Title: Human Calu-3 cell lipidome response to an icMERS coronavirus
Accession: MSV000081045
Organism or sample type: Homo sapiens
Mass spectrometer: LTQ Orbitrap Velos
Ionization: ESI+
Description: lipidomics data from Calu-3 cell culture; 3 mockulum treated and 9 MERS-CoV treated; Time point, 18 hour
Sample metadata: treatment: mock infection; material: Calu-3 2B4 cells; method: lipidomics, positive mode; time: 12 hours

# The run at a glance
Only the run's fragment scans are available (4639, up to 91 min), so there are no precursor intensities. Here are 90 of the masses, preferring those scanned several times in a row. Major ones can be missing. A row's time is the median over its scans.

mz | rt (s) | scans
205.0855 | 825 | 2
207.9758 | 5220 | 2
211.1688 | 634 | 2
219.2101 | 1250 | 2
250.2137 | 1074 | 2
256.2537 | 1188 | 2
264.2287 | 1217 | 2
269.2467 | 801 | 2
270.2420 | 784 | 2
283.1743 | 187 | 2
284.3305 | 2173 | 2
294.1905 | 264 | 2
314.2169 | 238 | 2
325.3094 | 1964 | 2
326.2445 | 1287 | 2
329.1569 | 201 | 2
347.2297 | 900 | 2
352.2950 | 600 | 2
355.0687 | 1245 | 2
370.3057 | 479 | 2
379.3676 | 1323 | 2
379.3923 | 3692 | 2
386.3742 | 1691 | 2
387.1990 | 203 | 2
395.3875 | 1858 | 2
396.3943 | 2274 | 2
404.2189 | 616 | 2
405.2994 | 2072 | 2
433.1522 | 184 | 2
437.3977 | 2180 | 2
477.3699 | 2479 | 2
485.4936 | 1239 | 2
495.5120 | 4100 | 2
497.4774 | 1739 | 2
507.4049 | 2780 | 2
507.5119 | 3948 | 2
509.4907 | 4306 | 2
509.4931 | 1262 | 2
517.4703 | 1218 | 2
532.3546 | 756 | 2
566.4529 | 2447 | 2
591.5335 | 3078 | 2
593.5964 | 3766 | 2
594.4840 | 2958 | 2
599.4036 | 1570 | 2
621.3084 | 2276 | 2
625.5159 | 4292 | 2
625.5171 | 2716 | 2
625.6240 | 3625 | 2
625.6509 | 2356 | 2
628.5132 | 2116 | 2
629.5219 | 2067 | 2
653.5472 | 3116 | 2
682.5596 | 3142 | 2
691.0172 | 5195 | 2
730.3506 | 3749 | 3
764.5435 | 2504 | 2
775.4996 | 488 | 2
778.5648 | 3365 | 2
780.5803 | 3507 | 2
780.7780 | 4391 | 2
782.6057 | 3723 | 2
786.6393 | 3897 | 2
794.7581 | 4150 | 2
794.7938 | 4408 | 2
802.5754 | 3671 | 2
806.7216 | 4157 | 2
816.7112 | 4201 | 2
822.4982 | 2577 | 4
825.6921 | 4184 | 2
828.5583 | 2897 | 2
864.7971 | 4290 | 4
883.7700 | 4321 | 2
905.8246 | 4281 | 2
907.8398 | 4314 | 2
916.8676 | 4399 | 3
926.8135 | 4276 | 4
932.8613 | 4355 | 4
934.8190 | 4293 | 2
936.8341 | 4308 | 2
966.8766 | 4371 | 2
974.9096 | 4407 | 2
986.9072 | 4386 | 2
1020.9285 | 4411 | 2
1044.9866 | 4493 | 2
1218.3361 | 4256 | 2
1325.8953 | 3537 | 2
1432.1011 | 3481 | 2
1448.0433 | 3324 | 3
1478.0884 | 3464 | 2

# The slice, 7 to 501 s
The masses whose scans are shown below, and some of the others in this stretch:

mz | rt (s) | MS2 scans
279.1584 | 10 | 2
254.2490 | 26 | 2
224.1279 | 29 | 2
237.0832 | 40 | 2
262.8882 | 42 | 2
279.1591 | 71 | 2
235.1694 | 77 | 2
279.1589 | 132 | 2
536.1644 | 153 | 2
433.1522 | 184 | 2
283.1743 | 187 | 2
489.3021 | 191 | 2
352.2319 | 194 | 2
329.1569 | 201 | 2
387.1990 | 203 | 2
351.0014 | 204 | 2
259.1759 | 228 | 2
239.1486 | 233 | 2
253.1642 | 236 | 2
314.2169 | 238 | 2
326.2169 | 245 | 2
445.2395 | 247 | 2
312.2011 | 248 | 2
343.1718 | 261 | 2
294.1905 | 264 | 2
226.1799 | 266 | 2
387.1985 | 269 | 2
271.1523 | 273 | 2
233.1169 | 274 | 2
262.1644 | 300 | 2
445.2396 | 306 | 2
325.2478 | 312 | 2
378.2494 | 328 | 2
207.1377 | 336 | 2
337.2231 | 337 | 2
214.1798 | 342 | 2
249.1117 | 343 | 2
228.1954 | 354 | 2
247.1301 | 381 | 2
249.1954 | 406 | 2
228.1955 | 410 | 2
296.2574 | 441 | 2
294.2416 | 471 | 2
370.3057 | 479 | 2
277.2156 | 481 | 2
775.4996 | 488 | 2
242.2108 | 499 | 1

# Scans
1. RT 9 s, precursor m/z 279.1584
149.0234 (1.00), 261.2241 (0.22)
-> C16H23O4+; most likely C16H22O4 as [M+H]+. No structure assigned. Estimated probability 0.71. Likely class: Benzene and substituted derivatives. This scan alone may not settle the call.
Candidates for C16H22O4 [M+H]+, with the chance of each: 25% Diisobutyl phthalate, CC(C)COC(=O)c1ccccc1C(=O)OCC(C)C; 6% Dibutyl phthalate, CCCCOC(=O)c1ccccc1C(=O)OCCCC; 5% Octyl hydrogen phthalate, CCCCCCCCOC(=O)c1ccccc1C(=O)O; 64% none of these
Peak formulas, by exact mass: 149.0234: C8H5O3+

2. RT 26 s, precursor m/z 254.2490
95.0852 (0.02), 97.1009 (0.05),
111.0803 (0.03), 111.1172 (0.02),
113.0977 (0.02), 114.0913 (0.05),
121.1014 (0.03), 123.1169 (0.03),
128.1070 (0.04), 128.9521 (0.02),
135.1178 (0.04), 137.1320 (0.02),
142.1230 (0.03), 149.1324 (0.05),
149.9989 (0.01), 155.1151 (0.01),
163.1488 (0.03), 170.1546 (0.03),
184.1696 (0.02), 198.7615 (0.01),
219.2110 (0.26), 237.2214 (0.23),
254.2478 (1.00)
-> By mass alone: 170.1546 C10H20NO+, 142.1230 C8H16NO+, 137.1320 C10H17+, 128.1070 C7H14NO+, 123.1169 C9H15+, 114.0913 C6H12NO+, 111.1172 C8H15+, 111.0803 C7H11O+, 97.1009 C7H13+, 95.0852 C7H11+.

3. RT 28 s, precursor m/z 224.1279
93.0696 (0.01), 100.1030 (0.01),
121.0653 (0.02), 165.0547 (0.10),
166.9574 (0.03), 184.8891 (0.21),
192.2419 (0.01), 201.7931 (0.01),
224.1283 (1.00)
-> Best ion formula, uncertain: C12H18NO3+. This spectrum alone may not be enough to confirm it.

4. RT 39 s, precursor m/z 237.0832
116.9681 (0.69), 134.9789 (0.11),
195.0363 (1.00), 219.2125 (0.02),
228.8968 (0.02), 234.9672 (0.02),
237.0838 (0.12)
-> Reads as inorganic or metal-containing ion. Estimated probability 0.93.

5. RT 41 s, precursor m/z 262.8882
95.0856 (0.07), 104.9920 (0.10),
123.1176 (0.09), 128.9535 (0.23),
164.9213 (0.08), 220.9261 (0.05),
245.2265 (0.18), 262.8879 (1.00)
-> Reads as inorganic or metal-containing ion. This scan alone may not settle the call. Estimated probability 0.78.

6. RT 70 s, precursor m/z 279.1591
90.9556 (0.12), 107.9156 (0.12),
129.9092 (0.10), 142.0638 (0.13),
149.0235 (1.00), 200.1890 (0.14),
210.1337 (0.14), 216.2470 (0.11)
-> C16H23O4+; most likely C16H22O4 as [M+H]+. No structure assigned. Estimated probability 0.89. Likely class: Benzene and substituted derivatives. This scan alone may not settle the call.
Candidates for C16H22O4 [M+H]+, with the chance of each: 28% Dibutyl phthalate, CCCCOC(=O)c1ccccc1C(=O)OCCCC; 5% Diisobutyl phthalate, CC(C)COC(=O)c1ccccc1C(=O)OCC(C)C; 3% Octyl hydrogen phthalate, CCCCCCCCOC(=O)c1ccccc1C(=O)O; 64% none of these
Peak formulas, by exact mass: 149.0235: C8H5O3+

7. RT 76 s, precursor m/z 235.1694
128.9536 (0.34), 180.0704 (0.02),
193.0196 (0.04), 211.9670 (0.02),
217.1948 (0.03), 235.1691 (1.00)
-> Best ion formula, uncertain: C15H23O2+. This scan alone may not settle the call.

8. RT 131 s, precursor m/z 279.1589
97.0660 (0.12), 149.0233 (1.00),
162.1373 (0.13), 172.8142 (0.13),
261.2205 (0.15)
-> C16H23O4+; most likely C16H22O4 as [M+H]+. No structure assigned. Estimated probability 0.74. Likely class: Benzene and substituted derivatives.
Candidates for C16H22O4 [M+H]+, with the chance of each: 26% Octyl hydrogen phthalate, CCCCCCCCOC(=O)c1ccccc1C(=O)O; 4% Diisobutyl phthalate, CC(C)COC(=O)c1ccccc1C(=O)OCC(C)C; 4% Dibutyl phthalate, CCCCOC(=O)c1ccccc1C(=O)OCCCC; 66% none of these
Peak formulas, by exact mass: 149.0233: C8H5O3+

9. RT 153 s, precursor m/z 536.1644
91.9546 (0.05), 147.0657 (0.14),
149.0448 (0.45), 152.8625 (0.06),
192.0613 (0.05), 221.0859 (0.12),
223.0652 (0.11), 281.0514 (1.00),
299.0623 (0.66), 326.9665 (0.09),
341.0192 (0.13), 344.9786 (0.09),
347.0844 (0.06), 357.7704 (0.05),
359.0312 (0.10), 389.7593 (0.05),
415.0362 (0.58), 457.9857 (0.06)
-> By mass alone: 149.0448 C5H9O5+, 147.0657 C6H11O4+.

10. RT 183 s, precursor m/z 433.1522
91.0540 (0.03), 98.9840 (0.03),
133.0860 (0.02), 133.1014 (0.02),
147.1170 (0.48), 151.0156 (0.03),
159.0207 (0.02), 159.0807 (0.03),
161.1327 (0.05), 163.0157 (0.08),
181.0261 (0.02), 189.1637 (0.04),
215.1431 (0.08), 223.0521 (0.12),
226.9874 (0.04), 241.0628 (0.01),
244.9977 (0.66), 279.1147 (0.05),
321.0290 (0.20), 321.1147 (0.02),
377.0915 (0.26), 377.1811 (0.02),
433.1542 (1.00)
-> Mass differences fit C4H8 to 377.0915. By mass alone: 161.1327 C12H17+, 147.1170 C11H15+. Tentative formulas, best first: C19H31O7P2+, score 0.24.

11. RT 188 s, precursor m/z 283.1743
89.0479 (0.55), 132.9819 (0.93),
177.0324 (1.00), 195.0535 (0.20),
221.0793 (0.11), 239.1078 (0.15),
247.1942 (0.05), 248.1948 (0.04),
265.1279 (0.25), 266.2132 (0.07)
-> Composition C12H27O7+; not identified further. This scan alone may not settle the call. Much of the strong signal is not assigned to this ion.

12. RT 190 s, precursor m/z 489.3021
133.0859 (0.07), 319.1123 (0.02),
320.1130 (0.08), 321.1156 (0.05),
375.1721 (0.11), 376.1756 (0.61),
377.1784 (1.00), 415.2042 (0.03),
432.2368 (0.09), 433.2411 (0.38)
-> Mass differences fit C4H8 to 433.2411. By mass alone: 133.0859 C6H13O3+.

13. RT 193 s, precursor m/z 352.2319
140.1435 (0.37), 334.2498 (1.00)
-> Composition C16H34NO7+; not identified further. This scan alone may not settle the call.

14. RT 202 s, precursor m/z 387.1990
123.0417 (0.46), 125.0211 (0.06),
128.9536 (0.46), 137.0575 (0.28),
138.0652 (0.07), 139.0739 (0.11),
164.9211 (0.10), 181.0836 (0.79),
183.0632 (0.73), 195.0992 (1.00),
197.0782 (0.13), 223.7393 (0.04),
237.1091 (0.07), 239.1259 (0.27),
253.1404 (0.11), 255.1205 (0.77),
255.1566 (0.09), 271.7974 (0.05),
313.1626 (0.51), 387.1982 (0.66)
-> C17H32NaO8+; most likely C17H32O8 as [M+Na]+. No structure assigned. Estimated probability 0.85.
Peak formulas, by exact mass: 123.0417: C5H8NaO2+; 125.0211: C4H6NaO3+; 137.0575: C6H10NaO2+; 139.0739: C6H12NaO2+; 181.0836: C8H14NaO3+; 183.0632: C7H12NaO4+; 195.0992: C9H16NaO3+; 197.0782: C8H14NaO4+; 237.1091: C11H18NaO4+; 239.1259: C11H20NaO4+; 253.1404: C12H22NaO4+; 255.1205: C11H20NaO5+; 255.1566: C12H24NaO4+; 313.1626: C14H26NaO6+ (C3H6O2 lost); 387.1982: C17H32NaO8+ precursor

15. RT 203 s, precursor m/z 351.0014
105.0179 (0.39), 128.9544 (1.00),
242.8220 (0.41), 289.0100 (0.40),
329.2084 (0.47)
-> Reads as salt cluster ion (C8H12O8Na5+). This scan alone may not settle the call. Estimated probability 0.94.

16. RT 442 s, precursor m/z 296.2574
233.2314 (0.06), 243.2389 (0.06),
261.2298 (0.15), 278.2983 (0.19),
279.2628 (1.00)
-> Composition C18H34NO2+; not identified further. This scan alone may not settle the call. Much of the strong signal is not assigned to this ion.

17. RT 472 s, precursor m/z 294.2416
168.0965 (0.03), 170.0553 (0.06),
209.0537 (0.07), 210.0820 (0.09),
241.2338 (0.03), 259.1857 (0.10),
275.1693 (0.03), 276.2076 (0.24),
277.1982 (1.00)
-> Best ion formula, uncertain: C18H32NO2+. This scan alone may not settle the call. Much of the strong signal is not assigned to this ion.

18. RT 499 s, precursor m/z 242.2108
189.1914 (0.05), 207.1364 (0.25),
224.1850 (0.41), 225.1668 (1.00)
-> Best ion formula, uncertain: C14H28NO2+. This scan alone may not settle the call. Much of the strong signal is not assigned to this ion.

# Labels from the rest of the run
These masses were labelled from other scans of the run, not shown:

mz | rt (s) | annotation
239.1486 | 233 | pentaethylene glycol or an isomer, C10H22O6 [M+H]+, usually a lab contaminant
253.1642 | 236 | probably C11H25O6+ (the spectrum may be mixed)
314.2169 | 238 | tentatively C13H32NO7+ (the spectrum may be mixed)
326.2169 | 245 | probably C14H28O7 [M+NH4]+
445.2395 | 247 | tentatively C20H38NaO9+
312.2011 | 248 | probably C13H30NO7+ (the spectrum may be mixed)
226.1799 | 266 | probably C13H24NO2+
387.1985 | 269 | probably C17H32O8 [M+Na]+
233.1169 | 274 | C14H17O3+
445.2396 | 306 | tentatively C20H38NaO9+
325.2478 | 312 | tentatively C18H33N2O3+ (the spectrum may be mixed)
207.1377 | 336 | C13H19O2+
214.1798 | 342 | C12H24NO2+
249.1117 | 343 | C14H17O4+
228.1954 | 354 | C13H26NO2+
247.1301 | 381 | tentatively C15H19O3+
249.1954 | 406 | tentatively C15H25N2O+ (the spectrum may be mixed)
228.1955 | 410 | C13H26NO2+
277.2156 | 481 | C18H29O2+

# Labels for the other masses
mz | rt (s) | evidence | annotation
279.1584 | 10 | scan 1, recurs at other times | probably C16H22O4 [M+H]+ (perhaps background, or a peak's tail)
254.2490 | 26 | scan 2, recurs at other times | not assigned (perhaps background, or a peak's tail)
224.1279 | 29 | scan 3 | tentatively C12H18NO3+
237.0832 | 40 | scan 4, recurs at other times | probably an inorganic or metal-containing ion (perhaps background, or a peak's tail)
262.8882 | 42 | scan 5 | probably an inorganic or metal-containing ion
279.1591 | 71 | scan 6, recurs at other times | probably C16H22O4 [M+H]+ (perhaps background, or a peak's tail)
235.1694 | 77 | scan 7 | tentatively C15H23O2+
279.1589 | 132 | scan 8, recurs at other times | probably C16H22O4 [M+H]+ (perhaps background, or a peak's tail)
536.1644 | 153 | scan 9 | not assigned
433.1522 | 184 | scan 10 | not assigned
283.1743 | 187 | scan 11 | probably C12H27O7+ (the spectrum may be mixed)
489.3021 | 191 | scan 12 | not assigned
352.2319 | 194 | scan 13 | probably C16H34NO7+
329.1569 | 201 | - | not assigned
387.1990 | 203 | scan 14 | probably C17H32O8 [M+Na]+
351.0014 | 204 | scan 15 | probably a salt cluster ion
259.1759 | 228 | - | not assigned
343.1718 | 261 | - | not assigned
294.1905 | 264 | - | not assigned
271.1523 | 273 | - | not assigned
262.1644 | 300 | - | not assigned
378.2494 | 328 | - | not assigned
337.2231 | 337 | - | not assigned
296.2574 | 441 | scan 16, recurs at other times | probably C18H34NO2+ (the spectrum may be mixed) (perhaps background, or a peak's tail)
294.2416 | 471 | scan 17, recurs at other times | tentatively C18H32NO2+ (the spectrum may be mixed) (perhaps background, or a peak's tail)
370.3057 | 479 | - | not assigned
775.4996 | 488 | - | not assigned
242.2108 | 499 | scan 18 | tentatively C14H28NO2+ (the spectrum may be mixed)